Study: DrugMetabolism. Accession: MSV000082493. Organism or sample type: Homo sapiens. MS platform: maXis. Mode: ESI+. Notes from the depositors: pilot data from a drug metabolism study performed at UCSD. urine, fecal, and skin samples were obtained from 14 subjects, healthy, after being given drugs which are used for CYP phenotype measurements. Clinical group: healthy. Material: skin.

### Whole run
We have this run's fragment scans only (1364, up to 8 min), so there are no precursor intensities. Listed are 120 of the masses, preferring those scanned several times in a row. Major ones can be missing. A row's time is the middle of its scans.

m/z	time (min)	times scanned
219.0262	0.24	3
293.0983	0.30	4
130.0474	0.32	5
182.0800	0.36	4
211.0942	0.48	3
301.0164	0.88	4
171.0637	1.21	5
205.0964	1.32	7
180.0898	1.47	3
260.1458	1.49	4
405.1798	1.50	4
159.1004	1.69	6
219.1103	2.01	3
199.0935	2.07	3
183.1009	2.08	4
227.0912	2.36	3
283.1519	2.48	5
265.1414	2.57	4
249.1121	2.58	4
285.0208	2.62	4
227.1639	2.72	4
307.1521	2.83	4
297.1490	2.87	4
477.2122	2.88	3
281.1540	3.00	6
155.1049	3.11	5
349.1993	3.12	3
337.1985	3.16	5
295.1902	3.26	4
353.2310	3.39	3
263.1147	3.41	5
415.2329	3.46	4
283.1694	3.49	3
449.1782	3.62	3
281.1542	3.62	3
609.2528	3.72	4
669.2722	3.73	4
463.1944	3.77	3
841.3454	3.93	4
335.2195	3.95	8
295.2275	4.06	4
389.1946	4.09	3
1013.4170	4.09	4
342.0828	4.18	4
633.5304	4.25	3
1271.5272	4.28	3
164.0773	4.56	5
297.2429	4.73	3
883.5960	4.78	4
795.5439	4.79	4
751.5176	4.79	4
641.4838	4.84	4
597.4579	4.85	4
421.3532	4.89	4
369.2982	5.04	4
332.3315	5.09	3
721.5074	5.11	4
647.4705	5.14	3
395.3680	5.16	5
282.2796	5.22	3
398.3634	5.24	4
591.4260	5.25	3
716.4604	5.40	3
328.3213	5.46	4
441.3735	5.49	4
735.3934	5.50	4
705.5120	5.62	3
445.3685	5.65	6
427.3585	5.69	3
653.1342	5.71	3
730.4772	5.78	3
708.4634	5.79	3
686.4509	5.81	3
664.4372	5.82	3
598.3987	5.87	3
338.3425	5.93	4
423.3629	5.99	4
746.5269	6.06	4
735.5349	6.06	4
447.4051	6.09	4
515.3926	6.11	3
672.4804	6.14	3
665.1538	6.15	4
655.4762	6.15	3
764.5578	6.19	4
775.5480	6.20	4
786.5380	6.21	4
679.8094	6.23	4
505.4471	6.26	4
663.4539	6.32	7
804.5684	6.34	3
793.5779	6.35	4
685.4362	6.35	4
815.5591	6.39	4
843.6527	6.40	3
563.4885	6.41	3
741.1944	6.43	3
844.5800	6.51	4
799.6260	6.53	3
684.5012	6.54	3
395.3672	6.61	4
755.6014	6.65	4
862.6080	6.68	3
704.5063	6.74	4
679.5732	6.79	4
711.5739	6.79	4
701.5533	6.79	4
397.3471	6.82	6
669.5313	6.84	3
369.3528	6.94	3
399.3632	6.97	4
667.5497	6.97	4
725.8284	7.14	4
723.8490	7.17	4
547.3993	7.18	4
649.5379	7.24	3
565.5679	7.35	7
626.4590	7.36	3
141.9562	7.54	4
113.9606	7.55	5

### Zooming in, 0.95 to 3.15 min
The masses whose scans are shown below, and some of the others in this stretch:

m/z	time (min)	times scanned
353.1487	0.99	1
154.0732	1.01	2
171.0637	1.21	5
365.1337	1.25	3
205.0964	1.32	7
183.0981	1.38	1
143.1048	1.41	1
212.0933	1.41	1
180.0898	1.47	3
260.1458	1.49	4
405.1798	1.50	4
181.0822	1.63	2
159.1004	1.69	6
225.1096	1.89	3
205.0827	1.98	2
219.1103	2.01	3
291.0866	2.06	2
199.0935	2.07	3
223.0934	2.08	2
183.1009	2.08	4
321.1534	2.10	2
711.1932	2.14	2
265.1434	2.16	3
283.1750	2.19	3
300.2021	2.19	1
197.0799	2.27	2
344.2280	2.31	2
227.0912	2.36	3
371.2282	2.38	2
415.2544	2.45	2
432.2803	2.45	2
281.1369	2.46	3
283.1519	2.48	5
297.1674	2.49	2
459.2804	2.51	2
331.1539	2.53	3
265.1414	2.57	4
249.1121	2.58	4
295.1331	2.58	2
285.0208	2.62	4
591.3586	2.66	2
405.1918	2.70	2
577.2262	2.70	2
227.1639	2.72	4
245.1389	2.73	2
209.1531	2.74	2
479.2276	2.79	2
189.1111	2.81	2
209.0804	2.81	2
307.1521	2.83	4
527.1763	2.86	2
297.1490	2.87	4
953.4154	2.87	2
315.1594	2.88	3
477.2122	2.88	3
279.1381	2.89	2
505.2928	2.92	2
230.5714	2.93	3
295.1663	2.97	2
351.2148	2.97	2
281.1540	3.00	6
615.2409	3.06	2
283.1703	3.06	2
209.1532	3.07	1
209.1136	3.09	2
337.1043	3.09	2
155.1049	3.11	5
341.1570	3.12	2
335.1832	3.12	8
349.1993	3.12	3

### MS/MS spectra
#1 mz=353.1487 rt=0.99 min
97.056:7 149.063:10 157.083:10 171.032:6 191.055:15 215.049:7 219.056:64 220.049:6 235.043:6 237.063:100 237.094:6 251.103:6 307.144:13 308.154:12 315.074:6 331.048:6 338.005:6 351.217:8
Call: Ion formula probably C20H21N2O4+.
Peak formulas, by exact mass:
- 237.063 C14H9N2O2+
- 307.144 C19H19N2O2+ (loss of CH2O2)

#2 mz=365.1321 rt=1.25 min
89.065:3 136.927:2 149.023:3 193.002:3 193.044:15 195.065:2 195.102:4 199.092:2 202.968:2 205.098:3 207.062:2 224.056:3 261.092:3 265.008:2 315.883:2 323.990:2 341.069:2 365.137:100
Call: Tentatively Di(propylene glycol) dibenzoate, CC(COCC(C)OC(=O)c1ccccc1)OC(=O)c1ccccc1 (C20H22O5, [M+Na]+). Another ion of the same compound would help confirm this.
Peak formulas, by exact mass:
- 149.023 C8H5O3+
- 193.044 C8H10NaO4+
- 195.065 C10H11O4+
- 195.102 C11H15O3+
- 199.092 C8H16NaO4+
- 261.092 C18H13O2+
- 365.137 C20H22NaO5+ precursor

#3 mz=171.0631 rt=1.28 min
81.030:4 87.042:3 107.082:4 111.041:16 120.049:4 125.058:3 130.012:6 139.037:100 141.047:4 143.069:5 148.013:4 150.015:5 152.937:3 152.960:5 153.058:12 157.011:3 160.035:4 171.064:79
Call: C8H11O4+; most likely C8H10O4 as [M+H]+. No structure assigned. This scan alone may not settle the call.
Peak formulas, by exact mass:
- 139.037 C7H7O3+ (loss of CH4O)
- 143.069 C7H11O3+ (loss of CO)
- 171.064 C8H11O4+ precursor

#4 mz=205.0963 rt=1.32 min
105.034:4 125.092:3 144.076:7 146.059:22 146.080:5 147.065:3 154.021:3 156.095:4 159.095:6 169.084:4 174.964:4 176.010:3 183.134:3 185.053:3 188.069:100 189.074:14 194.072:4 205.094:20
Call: [M+H]+ of C11H12N2O2, probably Tryptophan, NC(Cc1c[nH]c2ccccc12)C(=O)O. This scan alone may not settle the call.
Possible structures for C11H12N2O2 [M+H]+ (probability):
- Tryptophan, NC(Cc1c[nH]c2ccccc12)C(=O)O: 0.72
- not listed: 0.28
Peak formulas, by exact mass:
- 146.059 C9H8NO+ (loss of C2H5NO)
- 188.069 C11H10NO2+ (loss of NH3)
- 205.094 C11H13N2O2+ precursor

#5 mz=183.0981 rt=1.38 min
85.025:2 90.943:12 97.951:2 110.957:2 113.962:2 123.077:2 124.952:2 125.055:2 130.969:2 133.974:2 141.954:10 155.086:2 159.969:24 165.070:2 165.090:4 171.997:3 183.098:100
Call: Reads as inorganic or metal-containing ion. This scan alone may not settle the call.

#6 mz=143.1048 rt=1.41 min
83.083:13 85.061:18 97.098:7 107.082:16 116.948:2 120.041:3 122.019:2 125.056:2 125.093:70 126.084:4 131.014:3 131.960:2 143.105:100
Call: Ion formula probably C6H16NaO2+. Another ion of the same compound would help confirm this.
Peak formulas, by exact mass:
- 125.093 C6H14NaO+ (loss of H2O)
- 143.105 C6H16NaO2+ precursor

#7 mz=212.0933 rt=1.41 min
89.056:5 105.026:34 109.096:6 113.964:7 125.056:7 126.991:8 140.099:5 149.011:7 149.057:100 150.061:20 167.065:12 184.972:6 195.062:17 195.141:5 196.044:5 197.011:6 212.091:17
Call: Ion formula probably C10H14NO4+. Much of the strong signal is not assigned to this ion.

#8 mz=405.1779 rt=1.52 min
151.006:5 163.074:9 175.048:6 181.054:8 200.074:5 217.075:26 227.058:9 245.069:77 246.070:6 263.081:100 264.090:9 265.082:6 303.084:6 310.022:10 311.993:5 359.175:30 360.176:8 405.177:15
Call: Ion formula probably C24H25N2O4+. This scan alone may not settle the call.
Peak formulas, by exact mass:
- 163.074 C10H11O2+
- 175.048 C9H7N2O2+
- 217.075 C15H9N2+
- 245.069 C16H9N2O+
- 263.081 C16H11N2O2+
- 359.175 C23H23N2O2+ (loss of CH2O2)
- 405.177 C24H25N2O4+ precursor

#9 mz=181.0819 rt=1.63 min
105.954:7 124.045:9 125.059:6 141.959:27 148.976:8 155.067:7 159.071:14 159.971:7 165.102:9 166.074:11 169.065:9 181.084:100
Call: Ion formula probably C8H14NaO3+. Another ion of the same compound would help confirm this.

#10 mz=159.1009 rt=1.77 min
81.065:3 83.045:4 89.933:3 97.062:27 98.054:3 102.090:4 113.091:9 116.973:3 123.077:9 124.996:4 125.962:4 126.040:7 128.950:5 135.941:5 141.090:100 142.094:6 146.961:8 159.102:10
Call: C8H15O3+; most likely C8H14O3 as [M+H]+. No structure assigned. This scan alone may not settle the call.
Peak formulas, by exact mass:
- 141.090 C8H13O2+ (loss of H2O)
- 159.102 C8H15O3+ precursor

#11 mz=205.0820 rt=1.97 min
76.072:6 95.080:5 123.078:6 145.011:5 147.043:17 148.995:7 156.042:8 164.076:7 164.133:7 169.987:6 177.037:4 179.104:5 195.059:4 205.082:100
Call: Ion formula probably C10H14NaO3+. This scan alone may not settle the call.

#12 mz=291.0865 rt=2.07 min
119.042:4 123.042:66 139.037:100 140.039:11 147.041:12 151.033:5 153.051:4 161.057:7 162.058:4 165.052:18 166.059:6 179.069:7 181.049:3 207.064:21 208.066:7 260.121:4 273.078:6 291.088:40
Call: C15H15O6+; most likely C15H14O6 as [M+H]+. No structure assigned. This scan alone may not settle the call.
Possible structures for C15H14O6 [M+H]+ (probability):
- epicatechin, Oc1cc(O)c2c(c1)OC(c1ccc(O)c(O)c1)C(O)C2: 0.07
- 2-(3,4-dihydroxyphenyl)-3,4-dihydro-2H-chromene-3,6,7-triol, Oc1ccc(C2Oc3cc(O)c(O)cc3CC2O)cc1O: 0.03
- not listed: 0.90
Peak formulas, by exact mass:
- 139.037 C7H7O3+
- 161.057 C10H9O2+
- 179.069 C10H11O3+
- 207.064 C11H11O4+ (loss of C4H4O2)
- 291.088 C15H15O6+ precursor

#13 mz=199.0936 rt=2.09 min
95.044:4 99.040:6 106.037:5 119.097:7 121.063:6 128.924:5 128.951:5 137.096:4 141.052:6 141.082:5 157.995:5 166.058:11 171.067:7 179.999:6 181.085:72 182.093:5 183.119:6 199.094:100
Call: Ranked ion formulas (unconfirmed): C8H16NaO4+ 0.23.

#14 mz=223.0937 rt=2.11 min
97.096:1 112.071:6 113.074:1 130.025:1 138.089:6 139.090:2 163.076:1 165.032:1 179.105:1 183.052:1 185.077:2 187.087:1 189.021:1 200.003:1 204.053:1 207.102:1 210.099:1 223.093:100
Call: Ion formula probably C10H16NaO4+. This scan alone may not settle the call.

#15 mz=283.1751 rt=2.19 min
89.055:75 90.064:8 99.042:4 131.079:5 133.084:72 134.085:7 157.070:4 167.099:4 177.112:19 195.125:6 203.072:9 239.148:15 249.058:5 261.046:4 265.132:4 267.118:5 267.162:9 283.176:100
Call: The ion is C12H27O7+. This scan alone may not settle the call.
Peak formulas, by exact mass:
- 133.084 C6H13O3+
- 177.112 C8H17O4+
- 239.148 C10H23O6+ (loss of C2H4O)
- 283.176 C12H27O7+ precursor

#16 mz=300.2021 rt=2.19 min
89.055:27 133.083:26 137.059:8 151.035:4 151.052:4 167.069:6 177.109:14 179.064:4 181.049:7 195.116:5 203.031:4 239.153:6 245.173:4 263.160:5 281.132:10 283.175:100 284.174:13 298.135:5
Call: Ion formula probably C12H30NO7+. Another ion of the same compound would help confirm this.
Peak formulas, by exact mass:
- 137.059 C8H9O2+
- 283.175 C12H27O7+ (loss of NH3)

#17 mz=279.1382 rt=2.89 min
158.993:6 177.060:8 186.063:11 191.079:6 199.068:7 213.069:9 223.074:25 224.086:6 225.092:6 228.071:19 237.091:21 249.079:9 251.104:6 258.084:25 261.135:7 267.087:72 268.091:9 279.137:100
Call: Ion formula probably C19H19O2+. This scan alone may not settle the call.

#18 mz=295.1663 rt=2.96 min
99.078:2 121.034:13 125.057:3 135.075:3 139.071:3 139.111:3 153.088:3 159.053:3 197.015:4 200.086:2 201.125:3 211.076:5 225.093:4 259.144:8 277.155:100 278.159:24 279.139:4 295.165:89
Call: Ion formula probably C15H23N2O4+. This scan alone may not settle the call.
Peak formulas, by exact mass:
- 259.144 C15H19N2O2+ (loss of 2 H2O)
- 277.155 C15H21N2O3+ (loss of H2O)
- 295.165 C15H23N2O4+ precursor

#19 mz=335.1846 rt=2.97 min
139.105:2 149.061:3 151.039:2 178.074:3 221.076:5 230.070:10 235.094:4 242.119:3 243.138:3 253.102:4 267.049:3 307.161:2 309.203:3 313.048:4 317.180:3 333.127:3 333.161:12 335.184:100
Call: Ion formula probably C17H28NaO5+. Another ion of the same compound would help confirm this.

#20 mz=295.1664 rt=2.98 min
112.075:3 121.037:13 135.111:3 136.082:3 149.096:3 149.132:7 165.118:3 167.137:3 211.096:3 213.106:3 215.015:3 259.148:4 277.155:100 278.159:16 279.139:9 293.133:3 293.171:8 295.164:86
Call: Mass differences fit H2O to 277.155. Ranked ion formulas (unconfirmed): C15H23N2O4+ 0.73. Top candidate: [M+H]+ of C15H22N2O4. Assuming C15H23N2O4+: assigned ions: 277.155 C15H21N2O3+, 149.132 C11H17+.

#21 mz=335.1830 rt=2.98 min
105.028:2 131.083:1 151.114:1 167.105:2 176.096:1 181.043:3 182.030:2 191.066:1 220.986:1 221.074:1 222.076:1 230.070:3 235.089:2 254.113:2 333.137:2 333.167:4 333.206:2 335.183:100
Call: The ion is C17H28NaO5+. Another ion of the same compound would help confirm this.

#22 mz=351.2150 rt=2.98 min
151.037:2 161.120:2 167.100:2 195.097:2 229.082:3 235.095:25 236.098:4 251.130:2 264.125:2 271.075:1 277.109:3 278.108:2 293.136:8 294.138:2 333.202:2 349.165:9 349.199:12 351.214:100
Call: Ion formula probably C20H31O5+.
Possible structures for C20H30O5 [M+H]+ (probability):
- heptyl (E)-2-methyl-3-(3,4,5-trimethoxyphenyl)prop-2-enoate, CCCCCCCOC(=O)C(C)=Cc1cc(OC)c(OC)c(OC)c1: 0.06
- CCC=C(OC)C(CCC)=C1C(=O)C(OC(C)C)=C(OC(C)C)C1=O: 0.06
- CC(C)(C)CCCc1c(CCCC2(C(=O)O)CC2)cc(O)c(O)c1O: 0.04
- not listed: 0.84
Peak formulas, by exact mass:
- 151.037 C8H7O3+
- 235.095 C13H15O4+
- 293.136 C16H21O5+ (loss of C4H10)
- 333.202 C20H29O4+ (loss of H2O)
- 351.214 C20H31O5+ precursor

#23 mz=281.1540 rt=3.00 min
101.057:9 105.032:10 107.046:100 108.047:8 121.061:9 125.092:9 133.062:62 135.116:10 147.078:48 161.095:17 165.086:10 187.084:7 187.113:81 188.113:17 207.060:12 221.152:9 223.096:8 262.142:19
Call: Ion formula probably C19H21O2+. This scan alone may not settle the call. Much of the strong signal is not assigned to this ion.

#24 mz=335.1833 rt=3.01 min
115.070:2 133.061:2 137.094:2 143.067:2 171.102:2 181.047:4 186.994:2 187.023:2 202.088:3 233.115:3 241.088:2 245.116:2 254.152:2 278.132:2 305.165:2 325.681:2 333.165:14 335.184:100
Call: Ion formula probably C17H28NaO5+. Another ion of the same compound would help confirm this.

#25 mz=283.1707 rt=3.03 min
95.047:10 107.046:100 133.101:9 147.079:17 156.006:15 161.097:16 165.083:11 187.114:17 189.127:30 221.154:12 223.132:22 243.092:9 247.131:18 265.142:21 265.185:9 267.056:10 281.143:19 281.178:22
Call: Ion formula probably C19H23O2+. This scan alone may not settle the call. Much of the strong signal is not assigned to this ion.

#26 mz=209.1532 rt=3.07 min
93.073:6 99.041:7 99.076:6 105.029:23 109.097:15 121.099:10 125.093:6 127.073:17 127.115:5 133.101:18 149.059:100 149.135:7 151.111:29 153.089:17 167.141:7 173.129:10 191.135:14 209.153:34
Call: Ion formula probably C13H21O2+. Much of the strong signal is not assigned to this ion.

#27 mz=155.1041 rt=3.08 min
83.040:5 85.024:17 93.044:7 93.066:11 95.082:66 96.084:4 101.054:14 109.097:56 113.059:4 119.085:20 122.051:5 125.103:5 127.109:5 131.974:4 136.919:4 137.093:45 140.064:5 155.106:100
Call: Mass differences fit H2O to 137.093, C2H4O2 to 95.082. Ranked ion formulas (unconfirmed): C7H16NaO2+ 0.13.

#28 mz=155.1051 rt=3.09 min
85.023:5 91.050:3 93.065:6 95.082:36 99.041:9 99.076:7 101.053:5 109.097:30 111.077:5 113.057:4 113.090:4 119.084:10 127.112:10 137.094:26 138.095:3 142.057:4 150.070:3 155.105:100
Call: The ion is C9H15O2+. This scan alone may not settle the call.

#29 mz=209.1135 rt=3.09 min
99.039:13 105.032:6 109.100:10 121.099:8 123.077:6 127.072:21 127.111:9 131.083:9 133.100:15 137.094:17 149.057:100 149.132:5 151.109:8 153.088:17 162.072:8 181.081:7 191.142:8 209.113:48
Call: Ion formula probably C10H18NaO3+. This scan alone may not settle the call.
Peak formulas, by exact mass:
- 123.077 C6H12NaO+ (loss of C4H6O2)
- 127.072 C5H12NaO2+ (loss of C5H6O)
- 127.111 C8H15O+ (loss of C2H3NaO2)
- 149.057 C7H10NaO2+ (loss of C3H8O)
- 151.109 C8H16NaO+ (loss of C2H2O2)
- 153.088 C7H14NaO2+ (loss of C3H4O)
- 181.081 C8H14NaO3+ (loss of C2H4)
- 209.113 C10H18NaO3+ precursor

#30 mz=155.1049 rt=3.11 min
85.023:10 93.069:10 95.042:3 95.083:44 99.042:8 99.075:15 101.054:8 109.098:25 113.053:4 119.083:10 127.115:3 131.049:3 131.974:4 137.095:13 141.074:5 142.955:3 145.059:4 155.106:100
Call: The ion is C9H15O2+. This scan alone may not settle the call.

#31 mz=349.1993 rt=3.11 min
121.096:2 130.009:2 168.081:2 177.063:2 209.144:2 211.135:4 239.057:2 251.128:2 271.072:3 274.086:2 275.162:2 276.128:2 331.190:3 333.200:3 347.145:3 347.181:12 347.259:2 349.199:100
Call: Ion formula probably C20H29O5+. This scan alone may not settle the call.

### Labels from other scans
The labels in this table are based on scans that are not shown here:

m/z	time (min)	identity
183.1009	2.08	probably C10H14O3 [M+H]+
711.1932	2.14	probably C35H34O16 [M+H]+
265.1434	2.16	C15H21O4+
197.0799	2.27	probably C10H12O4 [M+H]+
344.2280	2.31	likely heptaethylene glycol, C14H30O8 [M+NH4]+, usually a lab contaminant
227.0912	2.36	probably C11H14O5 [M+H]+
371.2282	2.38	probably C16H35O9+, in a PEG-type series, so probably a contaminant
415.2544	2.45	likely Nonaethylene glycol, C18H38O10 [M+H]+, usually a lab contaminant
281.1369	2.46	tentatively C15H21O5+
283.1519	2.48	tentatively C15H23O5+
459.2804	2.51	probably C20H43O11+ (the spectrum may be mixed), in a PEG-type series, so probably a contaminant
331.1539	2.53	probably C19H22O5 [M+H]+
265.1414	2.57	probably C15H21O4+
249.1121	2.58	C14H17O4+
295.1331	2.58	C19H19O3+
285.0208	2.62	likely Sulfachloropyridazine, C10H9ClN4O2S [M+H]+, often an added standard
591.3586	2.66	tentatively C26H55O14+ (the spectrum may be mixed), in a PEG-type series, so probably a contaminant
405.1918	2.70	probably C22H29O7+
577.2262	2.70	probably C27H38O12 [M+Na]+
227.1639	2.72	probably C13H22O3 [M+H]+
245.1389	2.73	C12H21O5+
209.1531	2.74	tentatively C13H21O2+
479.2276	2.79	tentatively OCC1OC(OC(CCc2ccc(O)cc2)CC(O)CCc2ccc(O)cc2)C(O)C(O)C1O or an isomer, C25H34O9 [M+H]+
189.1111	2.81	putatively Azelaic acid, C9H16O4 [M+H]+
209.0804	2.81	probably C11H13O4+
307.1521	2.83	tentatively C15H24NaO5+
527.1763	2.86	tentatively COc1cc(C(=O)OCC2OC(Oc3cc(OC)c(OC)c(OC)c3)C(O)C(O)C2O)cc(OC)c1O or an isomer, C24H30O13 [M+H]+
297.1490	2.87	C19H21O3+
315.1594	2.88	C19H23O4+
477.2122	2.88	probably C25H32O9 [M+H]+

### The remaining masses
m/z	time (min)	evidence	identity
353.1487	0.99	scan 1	tentatively C20H21N2O4+
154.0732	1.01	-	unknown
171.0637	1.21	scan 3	probably C8H10O4 [M+H]+
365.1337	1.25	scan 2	tentatively Di(propylene glycol) dibenzoate, C20H22O5 [M+Na]+, usually a lab contaminant
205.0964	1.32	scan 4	likely Tryptophan, C11H12N2O2 [M+H]+
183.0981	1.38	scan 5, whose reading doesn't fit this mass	unknown
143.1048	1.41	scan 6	tentatively C6H16NaO2+
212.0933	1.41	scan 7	tentatively C10H14NO4+ (the spectrum may be mixed)
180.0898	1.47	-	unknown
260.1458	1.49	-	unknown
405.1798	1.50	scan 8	tentatively C24H25N2O4+
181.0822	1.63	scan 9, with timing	probably [M+Na]+ of the molecule that gives 159.1004 (C8H14O3)
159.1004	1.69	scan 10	probably C8H14O3 [M+H]+
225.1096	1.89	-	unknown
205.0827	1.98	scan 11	tentatively C10H14NaO3+
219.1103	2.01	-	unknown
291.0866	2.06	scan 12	probably C15H14O6 [M+H]+
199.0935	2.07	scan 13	unknown
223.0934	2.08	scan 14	tentatively C10H16NaO4+
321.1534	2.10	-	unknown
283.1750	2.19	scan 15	probably C12H27O7+, in a PEG-type series, so probably a contaminant
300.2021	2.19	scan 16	tentatively C12H30NO7+
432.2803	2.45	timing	probably [M+NH4]+ of the molecule that gives 415.2544 (likely Nonaethylene glycol), usually a lab contaminant
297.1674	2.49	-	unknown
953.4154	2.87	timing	probably [2M+H]+ of the molecule that gives 477.2122 (C25H32O9)
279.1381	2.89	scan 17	tentatively C19H19O2+
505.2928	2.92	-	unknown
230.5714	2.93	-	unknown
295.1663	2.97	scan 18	tentatively C15H23N2O4+
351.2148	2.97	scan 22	tentatively C20H31O5+
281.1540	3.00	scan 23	tentatively C19H21O2+ (the spectrum may be mixed)
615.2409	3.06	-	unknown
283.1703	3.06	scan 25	tentatively C19H23O2+ (the spectrum may be mixed)
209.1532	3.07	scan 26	tentatively C13H21O2+ (the spectrum may be mixed)
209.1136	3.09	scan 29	tentatively C10H18NaO3+
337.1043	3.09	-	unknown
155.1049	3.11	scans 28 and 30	probably C9H15O2+
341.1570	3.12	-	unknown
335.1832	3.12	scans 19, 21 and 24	tentatively C17H28NaO5+
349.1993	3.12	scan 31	tentatively C20H29O5+

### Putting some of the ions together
- At 1.69 min, 2 masses probably come from one molecule, C8H14O3: 159.1004 [M+H]+ and 181.0822 [M+Na]+.
- At 2.45 min, 2 masses probably come from one molecule, likely Nonaethylene glycol (C18H38O10), usually a lab contaminant: 415.2544 [M+H]+ and 432.2803 [M+NH4]+.
- At 2.88 min, 2 masses probably come from one molecule, C25H32O9: 477.2122 [M+H]+ and 953.4154 [2M+H]+.